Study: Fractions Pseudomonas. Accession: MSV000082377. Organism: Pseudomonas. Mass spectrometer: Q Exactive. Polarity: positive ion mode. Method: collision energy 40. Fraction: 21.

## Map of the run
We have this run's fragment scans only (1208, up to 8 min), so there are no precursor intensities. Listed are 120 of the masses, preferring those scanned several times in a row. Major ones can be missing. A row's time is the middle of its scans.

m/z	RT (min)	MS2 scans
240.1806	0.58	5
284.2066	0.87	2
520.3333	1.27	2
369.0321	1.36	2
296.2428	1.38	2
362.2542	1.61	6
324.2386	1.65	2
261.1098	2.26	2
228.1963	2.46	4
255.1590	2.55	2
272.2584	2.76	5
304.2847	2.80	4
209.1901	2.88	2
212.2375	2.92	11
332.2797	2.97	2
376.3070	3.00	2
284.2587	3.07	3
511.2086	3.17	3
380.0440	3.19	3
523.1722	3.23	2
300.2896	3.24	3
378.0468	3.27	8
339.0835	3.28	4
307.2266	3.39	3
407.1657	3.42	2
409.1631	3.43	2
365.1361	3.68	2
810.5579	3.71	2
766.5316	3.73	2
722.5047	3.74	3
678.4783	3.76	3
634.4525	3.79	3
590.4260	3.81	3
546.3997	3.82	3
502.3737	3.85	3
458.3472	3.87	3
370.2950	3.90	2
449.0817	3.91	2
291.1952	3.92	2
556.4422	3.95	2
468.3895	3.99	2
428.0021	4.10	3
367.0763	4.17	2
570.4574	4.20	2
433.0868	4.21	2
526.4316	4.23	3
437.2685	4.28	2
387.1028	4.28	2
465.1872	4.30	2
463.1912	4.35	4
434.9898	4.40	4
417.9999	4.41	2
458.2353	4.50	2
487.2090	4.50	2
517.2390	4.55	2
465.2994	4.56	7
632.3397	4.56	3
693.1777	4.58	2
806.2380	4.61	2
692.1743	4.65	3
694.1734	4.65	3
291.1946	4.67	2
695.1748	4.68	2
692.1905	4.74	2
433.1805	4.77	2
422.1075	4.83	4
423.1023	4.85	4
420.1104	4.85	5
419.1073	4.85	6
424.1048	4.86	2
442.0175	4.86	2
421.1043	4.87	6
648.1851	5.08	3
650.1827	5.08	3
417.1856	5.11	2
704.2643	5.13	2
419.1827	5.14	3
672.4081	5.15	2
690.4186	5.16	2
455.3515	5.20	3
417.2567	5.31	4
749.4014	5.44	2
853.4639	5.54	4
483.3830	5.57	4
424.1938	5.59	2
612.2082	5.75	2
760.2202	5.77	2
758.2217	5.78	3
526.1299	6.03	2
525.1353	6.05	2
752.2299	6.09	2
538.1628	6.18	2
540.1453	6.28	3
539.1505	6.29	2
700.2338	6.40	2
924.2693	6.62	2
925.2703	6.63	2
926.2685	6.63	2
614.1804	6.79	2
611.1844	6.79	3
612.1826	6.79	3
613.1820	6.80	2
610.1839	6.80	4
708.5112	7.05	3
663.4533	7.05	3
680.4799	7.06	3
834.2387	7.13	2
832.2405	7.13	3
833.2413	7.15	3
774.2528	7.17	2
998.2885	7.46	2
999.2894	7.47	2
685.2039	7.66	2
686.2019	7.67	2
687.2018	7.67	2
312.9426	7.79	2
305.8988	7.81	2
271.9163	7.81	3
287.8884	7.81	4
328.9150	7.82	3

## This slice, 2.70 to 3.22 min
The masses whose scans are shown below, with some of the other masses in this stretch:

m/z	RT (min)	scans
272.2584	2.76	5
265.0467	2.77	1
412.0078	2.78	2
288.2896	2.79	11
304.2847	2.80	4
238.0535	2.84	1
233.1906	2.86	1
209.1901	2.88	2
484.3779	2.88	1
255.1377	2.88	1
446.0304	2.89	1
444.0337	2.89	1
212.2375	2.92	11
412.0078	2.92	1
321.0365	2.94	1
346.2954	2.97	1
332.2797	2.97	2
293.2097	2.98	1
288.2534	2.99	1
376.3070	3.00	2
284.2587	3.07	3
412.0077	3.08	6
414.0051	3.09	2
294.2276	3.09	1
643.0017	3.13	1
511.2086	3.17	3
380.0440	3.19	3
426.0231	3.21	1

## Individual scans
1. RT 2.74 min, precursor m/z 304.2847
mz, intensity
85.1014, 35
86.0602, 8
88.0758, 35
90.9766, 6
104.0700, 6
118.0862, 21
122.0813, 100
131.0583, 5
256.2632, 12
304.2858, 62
Ion C17H38NO3+, likely [M+H]+ of C17H37NO3; structure open. Likely class: Organonitrogen compounds.
Candidates for C17H37NO3 [M+H]+, with the chance of each: N,N-bis(2-hydroxyethyl)tridecan-1-amine oxide, CCCCCCCCCCCCC[N+]([O-])(CCO)CCO, p=0.57 | not listed, p=0.43
Peak formulas, by exact mass: 85.1014: C6H13+ | 86.0602: C4H8NO+ | 88.0758: C4H10NO+ | 104.0700: C4H10NO2+ | 118.0862: C5H12NO2+ | 122.0813: C4H12NO3+ | 256.2632: C16H34NO+ | 304.2858: C17H38NO3+ (precursor)

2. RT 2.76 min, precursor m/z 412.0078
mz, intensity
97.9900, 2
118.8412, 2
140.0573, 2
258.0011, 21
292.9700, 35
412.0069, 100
Best ion formula, uncertain: C20H12Cl2N3OS+. Likely class: Quinolines and derivatives.
Candidates for C20H11Cl2N3OS [M+H]+, with the chance of each: Pyonitrin D, Oc1ccccc1-c1nc(-c2nc3c(Cl)cccc3c3c(Cl)c[nH]c23)cs1, p=0.48 | not listed, p=0.52
Peak formulas, by exact mass: 292.9700: C13H7Cl2N2S+ | 412.0069: C20H12Cl2N3OS+ (precursor)

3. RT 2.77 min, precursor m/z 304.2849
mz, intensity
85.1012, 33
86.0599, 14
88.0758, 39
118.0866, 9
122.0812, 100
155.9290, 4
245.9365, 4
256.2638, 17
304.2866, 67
Candidate ion formulas, none certain: C17H38NO3+, score 0.89. Assuming C17H38NO3+: assigned ions: 256.2638 C16H34NO+, 122.0812 C4H12NO3+, 118.0866 C5H12NO2+, 88.0758 C4H10NO+, 86.0599 C4H8NO+, 85.1012 C6H13+.

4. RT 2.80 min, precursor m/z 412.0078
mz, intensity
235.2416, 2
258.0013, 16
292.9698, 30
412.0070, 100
Tentatively Pyonitrin D, Oc1ccccc1-c1nc(-c2nc3c(Cl)cccc3c3c(Cl)c[nH]c23)cs1 (C20H11Cl2N3OS, [M+H]+). Likely class: Quinolines and derivatives.
Candidates for C20H11Cl2N3OS [M+H]+, with the chance of each: Pyonitrin D, Oc1ccccc1-c1nc(-c2nc3c(Cl)cccc3c3c(Cl)c[nH]c23)cs1, p=0.56 | not listed, p=0.44
Peak formulas, by exact mass: 292.9698: C13H7Cl2N2S+ | 412.0070: C20H12Cl2N3OS+ (precursor)

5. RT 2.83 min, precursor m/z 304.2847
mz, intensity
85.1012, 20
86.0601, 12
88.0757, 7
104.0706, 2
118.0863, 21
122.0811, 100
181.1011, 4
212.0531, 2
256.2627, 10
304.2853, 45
Ion C17H38NO3+, likely [M+H]+ of C17H37NO3; structure open. Likely class: Organonitrogen compounds.
Candidates for C17H37NO3 [M+H]+, with the chance of each: N,N-bis(2-hydroxyethyl)tridecan-1-amine oxide, CCCCCCCCCCCCC[N+]([O-])(CCO)CCO, p=0.57 | not listed, p=0.43
Peak formulas, by exact mass: 85.1012: C6H13+ | 86.0601: C4H8NO+ | 88.0757: C4H10NO+ | 118.0863: C5H12NO2+ | 122.0811: C4H12NO3+ | 256.2627: C16H34NO+ | 304.2853: C17H38NO3+ (precursor)

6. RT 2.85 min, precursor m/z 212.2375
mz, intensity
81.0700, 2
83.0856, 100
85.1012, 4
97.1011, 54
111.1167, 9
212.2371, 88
Composition C14H30N+; not identified further. Possibly formed in the source.
Peak formulas, by exact mass: 83.0856: C6H11+ | 97.1011: C7H13+ | 111.1167: C8H15+ | 212.2371: C14H30N+ (precursor)

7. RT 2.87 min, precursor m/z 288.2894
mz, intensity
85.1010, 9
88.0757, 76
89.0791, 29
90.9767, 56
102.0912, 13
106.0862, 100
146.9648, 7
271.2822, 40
Composition C17H38NO2+; not identified further.
Peak formulas, by exact mass: 85.1010: C6H13+

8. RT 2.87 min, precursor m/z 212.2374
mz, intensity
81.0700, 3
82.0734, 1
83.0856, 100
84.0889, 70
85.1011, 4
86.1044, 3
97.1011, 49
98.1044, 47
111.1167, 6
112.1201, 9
Composition C14H30N+; not identified further. Possibly formed in the source.
Peak formulas, by exact mass: 83.0856: C6H11+ | 97.1011: C7H13+ | 111.1167: C8H15+

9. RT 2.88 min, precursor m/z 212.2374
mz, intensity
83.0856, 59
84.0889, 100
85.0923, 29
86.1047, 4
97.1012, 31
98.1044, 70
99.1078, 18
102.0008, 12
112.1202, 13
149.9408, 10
Composition C14H30N+; not identified further. Possibly formed in the source. Much of the strong signal is not assigned to this ion.

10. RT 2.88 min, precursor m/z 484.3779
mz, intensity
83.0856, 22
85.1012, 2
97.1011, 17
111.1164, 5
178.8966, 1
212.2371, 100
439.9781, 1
Best ion formula, uncertain: C31H50NO3+.
Peak formulas, by exact mass: 83.0856: C6H11+ | 97.1011: C7H13+ | 111.1164: C8H15+ | 212.2371: C14H30N+

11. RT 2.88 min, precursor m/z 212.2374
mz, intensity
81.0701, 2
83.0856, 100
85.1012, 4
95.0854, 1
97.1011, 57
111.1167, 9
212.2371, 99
Composition C14H30N+; not identified further. Possibly formed in the source.
Peak formulas, by exact mass: 83.0856: C6H11+ | 85.1012: C6H13+ | 97.1011: C7H13+ | 111.1167: C8H15+ | 212.2371: C14H30N+ (precursor)

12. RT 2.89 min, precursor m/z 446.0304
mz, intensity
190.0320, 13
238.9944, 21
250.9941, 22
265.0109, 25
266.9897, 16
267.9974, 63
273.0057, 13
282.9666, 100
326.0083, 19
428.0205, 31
Losses from the precursor: H2O to 428.0205. Candidate ion formulas, none certain: C10H18NNaO15P+, score 0.28; C18H17KNO8S+, score 0.15.

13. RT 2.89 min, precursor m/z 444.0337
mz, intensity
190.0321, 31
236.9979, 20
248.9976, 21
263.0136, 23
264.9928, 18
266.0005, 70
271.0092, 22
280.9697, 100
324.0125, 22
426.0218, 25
Losses from the precursor: H2O to 426.0218. Candidate ion formulas, none certain: C15H14N3O11S+, score 0.25; C11H20NNaO12PS+, score 0.16.

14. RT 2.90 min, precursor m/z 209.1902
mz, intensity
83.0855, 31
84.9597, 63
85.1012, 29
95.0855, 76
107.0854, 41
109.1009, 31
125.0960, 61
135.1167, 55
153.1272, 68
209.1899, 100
Composition C14H25O+; not identified further.
Peak formulas, by exact mass: 83.0855: C6H11+ | 85.1012: C6H13+ | 95.0855: C7H11+ | 107.0854: C8H11+ | 109.1009: C8H13+ | 125.0960: C8H13O+ | 135.1167: C10H15+ | 153.1272: C10H17O+ | 209.1899: C14H25O+ (precursor)

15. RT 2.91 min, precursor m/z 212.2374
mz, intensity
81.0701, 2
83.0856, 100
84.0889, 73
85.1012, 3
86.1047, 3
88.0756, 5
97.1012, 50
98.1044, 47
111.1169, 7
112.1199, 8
Composition C14H30N+; not identified further.
Peak formulas, by exact mass: 83.0856: C6H11+ | 97.1012: C7H13+ | 111.1169: C8H15+

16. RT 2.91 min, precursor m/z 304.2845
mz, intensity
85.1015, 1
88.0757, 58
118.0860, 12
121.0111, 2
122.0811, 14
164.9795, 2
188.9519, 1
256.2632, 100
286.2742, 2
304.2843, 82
[M+H]+ of C17H37NO3; a weak lead is N,N-bis(2-hydroxyethyl)tridecan-1-amine oxide, CCCCCCCCCCCCC[N+]([O-])(CCO)CCO or something close to it.
Candidates for C17H37NO3 [M+H]+, with the chance of each: N,N-bis(2-hydroxyethyl)tridecan-1-amine oxide, CCCCCCCCCCCCC[N+]([O-])(CCO)CCO, p=0.39 | not listed, p=0.61
Peak formulas, by exact mass: 88.0757: C4H10NO+ | 118.0860: C5H12NO2+ | 122.0811: C4H12NO3+ | 256.2632: C16H34NO+ | 304.2843: C17H38NO3+ (precursor)

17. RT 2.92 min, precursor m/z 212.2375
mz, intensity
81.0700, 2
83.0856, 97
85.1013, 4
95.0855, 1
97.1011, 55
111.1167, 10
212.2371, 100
Composition C14H30N+; not identified further.
Peak formulas, by exact mass: 83.0856: C6H11+ | 97.1011: C7H13+ | 111.1167: C8H15+ | 212.2371: C14H30N+ (precursor)

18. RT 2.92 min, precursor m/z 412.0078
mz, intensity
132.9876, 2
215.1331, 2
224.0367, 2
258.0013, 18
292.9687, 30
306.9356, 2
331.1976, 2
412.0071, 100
Tentatively Pyonitrin D, Oc1ccccc1-c1nc(-c2nc3c(Cl)cccc3c3c(Cl)c[nH]c23)cs1 (C20H11Cl2N3OS, [M+H]+). Likely class: Quinolines and derivatives.
Candidates for C20H11Cl2N3OS [M+H]+, with the chance of each: Pyonitrin D, Oc1ccccc1-c1nc(-c2nc3c(Cl)cccc3c3c(Cl)c[nH]c23)cs1, p=0.57 | not listed, p=0.43
Peak formulas, by exact mass: 292.9687: C13H7Cl2N2S+ | 412.0071: C20H12Cl2N3OS+ (precursor)

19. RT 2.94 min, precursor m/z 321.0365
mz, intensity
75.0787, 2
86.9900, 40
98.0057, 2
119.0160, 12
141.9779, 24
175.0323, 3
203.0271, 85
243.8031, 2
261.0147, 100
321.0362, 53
[M+H]+ of C14H12N2O3S2; a weak lead is COC(=O)C1CSC(c2csc(-c3ccccc3O)n2)=N1 or something close to it. Likely class: Carboxylic acids and derivatives.
Candidates for C14H12N2O3S2 [M+H]+, with the chance of each: COC(=O)C1CSC(c2csc(-c3ccccc3O)n2)=N1, p=0.32 | COC(=O)C1CSC(C=Cc2nc3ccc(O)cc3s2)=N1, p=0.05 | not listed, p=0.63
Peak formulas, by exact mass: 86.9900: C3H3OS+ | 119.0160: C4H7O2S+ | 141.9779: C5H4NS2+ | 203.0271: C10H7N2OS+ | 261.0147: C12H9N2OS2+ | 321.0362: C14H13N2O3S2+ (precursor)

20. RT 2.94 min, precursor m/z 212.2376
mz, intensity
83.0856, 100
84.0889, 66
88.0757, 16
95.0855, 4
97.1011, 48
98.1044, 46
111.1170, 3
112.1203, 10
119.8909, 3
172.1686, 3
Composition C14H30N+; not identified further.
Peak formulas, by exact mass: 83.0856: C6H11+ | 95.0855: C7H11+ | 97.1011: C7H13+

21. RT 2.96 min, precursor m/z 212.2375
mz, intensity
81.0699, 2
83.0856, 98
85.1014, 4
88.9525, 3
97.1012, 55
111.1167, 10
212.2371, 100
Composition C14H30N+; not identified further.
Peak formulas, by exact mass: 83.0856: C6H11+ | 97.1012: C7H13+ | 111.1167: C8H15+ | 212.2371: C14H30N+ (precursor)

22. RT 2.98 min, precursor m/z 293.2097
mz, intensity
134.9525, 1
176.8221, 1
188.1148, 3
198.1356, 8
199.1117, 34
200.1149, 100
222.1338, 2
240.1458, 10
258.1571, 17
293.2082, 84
Composition C16H30NaO3+; not identified further. This ion alone may not settle the call. Much of the strong signal is not assigned to this ion.

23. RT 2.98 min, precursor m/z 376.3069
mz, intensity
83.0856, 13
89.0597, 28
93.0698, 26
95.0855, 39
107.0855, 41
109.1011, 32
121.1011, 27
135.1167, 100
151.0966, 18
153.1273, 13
Ion C20H42NO5+, likely [M+NH4]+ of C20H38O5; structure open.
Peak formulas, by exact mass: 83.0856: C6H11+ | 93.0698: C7H9+ | 95.0855: C7H11+ | 107.0855: C8H11+ | 109.1011: C8H13+ | 121.1011: C9H13+ | 135.1167: C10H15+ | 151.0966: C6H15O4+ | 153.1273: C10H17O+

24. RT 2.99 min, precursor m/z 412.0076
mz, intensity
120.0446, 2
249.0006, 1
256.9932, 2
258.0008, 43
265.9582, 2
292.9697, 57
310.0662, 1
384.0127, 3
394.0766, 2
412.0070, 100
Ion C20H12Cl2N3OS+, likely [M+H]+ of C20H11Cl2N3OS; structure open. Likely class: Quinolines and derivatives.
Candidates for C20H11Cl2N3OS [M+H]+, with the chance of each: Pyonitrin D, Oc1ccccc1-c1nc(-c2nc3c(Cl)cccc3c3c(Cl)c[nH]c23)cs1, p=0.49 | Oc1ccccc1-c1nc(-c2nc3c(Cl)cc(Cl)cc3c3cc[nH]c23)cs1 (in silico), p=0.06 | not listed, p=0.45
Peak formulas, by exact mass: 256.9932: C13H6ClN2S+ | 292.9697: C13H7Cl2N2S+ | 384.0127: C19H12Cl2N3S+ | 412.0070: C20H12Cl2N3OS+ (precursor)

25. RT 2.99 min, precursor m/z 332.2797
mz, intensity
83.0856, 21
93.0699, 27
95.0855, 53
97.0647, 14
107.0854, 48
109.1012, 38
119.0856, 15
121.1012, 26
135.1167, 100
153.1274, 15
Ion C18H38NO4+, likely [M+NH4]+ of C18H34O4; structure open.
Candidates for C18H34O4 [M+NH4]+, with the chance of each: CC(C)CC(C)(C#CC(C)(CC(C)C)OCCO)OCCO, p=0.15 | not listed, p=0.85
Peak formulas, by exact mass: 83.0856: C6H11+ | 93.0699: C7H9+ | 95.0855: C7H11+ | 97.0647: C6H9O+ | 107.0854: C8H11+ | 109.1012: C8H13+ | 119.0856: C9H11+ | 121.1012: C9H13+ | 135.1167: C10H15+ | 153.1274: C10H17O+

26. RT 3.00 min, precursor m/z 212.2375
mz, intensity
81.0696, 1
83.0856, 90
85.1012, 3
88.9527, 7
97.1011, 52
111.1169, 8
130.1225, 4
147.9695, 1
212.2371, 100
Composition C14H30N+; not identified further.
Peak formulas, by exact mass: 83.0856: C6H11+ | 97.1011: C7H13+ | 111.1169: C8H15+ | 212.2371: C14H30N+ (precursor)

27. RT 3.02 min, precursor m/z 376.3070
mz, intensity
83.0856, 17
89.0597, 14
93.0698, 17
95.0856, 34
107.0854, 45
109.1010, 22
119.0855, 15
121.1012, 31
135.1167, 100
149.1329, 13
Ion C20H42NO5+, likely [M+NH4]+ of C20H38O5; structure open.
Peak formulas, by exact mass: 83.0856: C6H11+ | 93.0698: C7H9+ | 95.0856: C7H11+ | 107.0854: C8H11+ | 109.1010: C8H13+ | 119.0855: C9H11+ | 121.1012: C9H13+ | 135.1167: C10H15+ | 149.1329: C11H17+

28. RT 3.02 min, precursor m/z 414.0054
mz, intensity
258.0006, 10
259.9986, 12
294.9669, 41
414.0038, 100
Best ion formula, uncertain: C20H12Cl2N3OS+. What was isolated is the M+2 isotope of that ion.

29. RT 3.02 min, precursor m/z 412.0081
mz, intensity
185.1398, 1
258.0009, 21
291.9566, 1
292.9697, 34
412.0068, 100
Tentatively Pyonitrin D, Oc1ccccc1-c1nc(-c2nc3c(Cl)cccc3c3c(Cl)c[nH]c23)cs1 (C20H11Cl2N3OS, [M+H]+). Likely class: Quinolines and derivatives.
Candidates for C20H11Cl2N3OS [M+H]+, with the chance of each: Pyonitrin D, Oc1ccccc1-c1nc(-c2nc3c(Cl)cccc3c3c(Cl)c[nH]c23)cs1, p=0.56 | not listed, p=0.44
Peak formulas, by exact mass: 292.9697: C13H7Cl2N2S+ | 412.0068: C20H12Cl2N3OS+ (precursor)

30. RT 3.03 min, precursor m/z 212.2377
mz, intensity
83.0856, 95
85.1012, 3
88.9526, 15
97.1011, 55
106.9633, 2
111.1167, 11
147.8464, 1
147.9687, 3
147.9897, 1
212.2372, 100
Composition C14H30N+; not identified further.
Peak formulas, by exact mass: 83.0856: C6H11+ | 97.1011: C7H13+ | 111.1167: C8H15+ | 212.2372: C14H30N+ (precursor)

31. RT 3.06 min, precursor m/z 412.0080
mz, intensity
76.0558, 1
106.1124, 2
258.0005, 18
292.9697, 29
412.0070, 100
Tentatively Pyonitrin D, Oc1ccccc1-c1nc(-c2nc3c(Cl)cccc3c3c(Cl)c[nH]c23)cs1 (C20H11Cl2N3OS, [M+H]+). Likely class: Quinolines and derivatives.
Candidates for C20H11Cl2N3OS [M+H]+, with the chance of each: Pyonitrin D, Oc1ccccc1-c1nc(-c2nc3c(Cl)cccc3c3c(Cl)c[nH]c23)cs1, p=0.53 | not listed, p=0.47
Peak formulas, by exact mass: 292.9697: C13H7Cl2N2S+ | 412.0070: C20H12Cl2N3OS+ (precursor)

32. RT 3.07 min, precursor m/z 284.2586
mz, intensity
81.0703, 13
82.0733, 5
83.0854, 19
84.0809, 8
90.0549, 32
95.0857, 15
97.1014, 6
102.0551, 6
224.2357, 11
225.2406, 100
Composition C17H34NO2+; not identified further. Much of the strong signal is not assigned to this ion.

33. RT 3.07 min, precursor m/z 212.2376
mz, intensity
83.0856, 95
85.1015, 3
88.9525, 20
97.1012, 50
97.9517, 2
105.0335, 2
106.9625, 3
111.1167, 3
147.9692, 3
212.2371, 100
Composition C14H30N+; not identified further.
Peak formulas, by exact mass: 83.0856: C6H11+ | 97.1012: C7H13+ | 212.2371: C14H30N+ (precursor)

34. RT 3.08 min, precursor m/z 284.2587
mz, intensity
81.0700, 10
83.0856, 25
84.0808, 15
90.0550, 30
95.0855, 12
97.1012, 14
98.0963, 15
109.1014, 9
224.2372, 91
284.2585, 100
Ion C17H34NO2+, likely [M+H]+ of C17H33NO2; structure open.
Peak formulas, by exact mass: 81.0700: C6H9+ | 83.0856: C6H11+ | 84.0808: C5H10N+ | 90.0550: C3H8NO2+ | 95.0855: C7H11+ | 97.1012: C7H13+ | 98.0963: C6H12N+ | 109.1014: C8H13+ | 224.2372: C15H30N+ | 284.2585: C17H34NO2+ (precursor)

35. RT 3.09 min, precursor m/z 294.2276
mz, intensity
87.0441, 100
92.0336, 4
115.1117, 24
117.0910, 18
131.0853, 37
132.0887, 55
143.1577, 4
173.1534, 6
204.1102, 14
Low-mass fragments fit 117.0910 C6H13O2+, 115.1117 C7H15O+, 87.0441 C4H7O2+.

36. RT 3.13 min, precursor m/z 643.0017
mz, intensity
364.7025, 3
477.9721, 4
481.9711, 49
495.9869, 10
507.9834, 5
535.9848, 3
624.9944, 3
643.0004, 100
Reads as inorganic or metal-containing ion.

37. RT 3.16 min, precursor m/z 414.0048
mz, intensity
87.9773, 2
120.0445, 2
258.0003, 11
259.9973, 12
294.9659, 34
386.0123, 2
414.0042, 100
Best ion formula, uncertain: C20H12Cl2N3OS+. What was isolated is the M+2 isotope of that ion.

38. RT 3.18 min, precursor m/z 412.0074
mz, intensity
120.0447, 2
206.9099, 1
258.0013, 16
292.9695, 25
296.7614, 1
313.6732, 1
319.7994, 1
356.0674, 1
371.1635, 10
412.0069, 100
Ion C20H12Cl2N3OS+, likely [M+H]+ of C20H11Cl2N3OS; structure open. Likely class: Quinolines and derivatives. A better scan would help confirm this.
Candidates for C20H11Cl2N3OS [M+H]+, with the chance of each: Pyonitrin D, Oc1ccccc1-c1nc(-c2nc3c(Cl)cccc3c3c(Cl)c[nH]c23)cs1, p=0.38 | not listed, p=0.62
Peak formulas, by exact mass: 120.0447: C7H6NO+ | 292.9695: C13H7Cl2N2S+ | 412.0069: C20H12Cl2N3OS+ (precursor)

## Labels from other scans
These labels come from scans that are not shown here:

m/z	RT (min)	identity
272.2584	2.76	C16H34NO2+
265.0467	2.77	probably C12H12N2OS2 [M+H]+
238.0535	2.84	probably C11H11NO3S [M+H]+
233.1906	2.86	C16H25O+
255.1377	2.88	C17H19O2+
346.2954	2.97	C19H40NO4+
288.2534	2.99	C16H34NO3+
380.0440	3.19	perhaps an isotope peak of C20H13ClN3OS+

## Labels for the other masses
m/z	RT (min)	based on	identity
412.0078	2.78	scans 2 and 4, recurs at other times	tentatively Pyonitrin D, C20H11Cl2N3OS [M+H]+ (perhaps background, or a peak's tail)
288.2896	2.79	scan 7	C17H38NO2+
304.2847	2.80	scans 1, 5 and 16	tentatively N,N-bis(2-hydroxyethyl)tridecan-1-amine oxide or an isomer, C17H37NO3 [M+H]+, usually a lab contaminant
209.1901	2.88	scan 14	C14H25O+
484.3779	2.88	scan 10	tentatively C31H50NO3+
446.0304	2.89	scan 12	unknown
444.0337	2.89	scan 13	unknown
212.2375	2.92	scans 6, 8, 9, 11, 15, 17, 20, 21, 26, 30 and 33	C14H30N+
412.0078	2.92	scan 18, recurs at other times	tentatively Pyonitrin D, C20H11Cl2N3OS [M+H]+ (perhaps background, or a peak's tail)
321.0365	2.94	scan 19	tentatively COC(=O)C1CSC(c2csc(-c3ccccc3O)n2)=N1 or an isomer, C14H12N2O3S2 [M+H]+
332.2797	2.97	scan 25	probably C18H34O4 [M+NH4]+
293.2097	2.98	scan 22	probably C16H30NaO3+ (the spectrum may be mixed)
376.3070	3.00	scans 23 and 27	probably C20H38O5 [M+NH4]+
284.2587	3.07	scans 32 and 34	probably C17H33NO2 [M+H]+
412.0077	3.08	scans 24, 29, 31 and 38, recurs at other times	tentatively Pyonitrin D, C20H11Cl2N3OS [M+H]+ (perhaps background, or a peak's tail)
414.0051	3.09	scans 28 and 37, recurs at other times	perhaps an isotope peak of C20H12Cl2N3OS+ (perhaps background, or a peak's tail)
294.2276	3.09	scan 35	unknown
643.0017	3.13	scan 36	probably an inorganic or metal-containing ion
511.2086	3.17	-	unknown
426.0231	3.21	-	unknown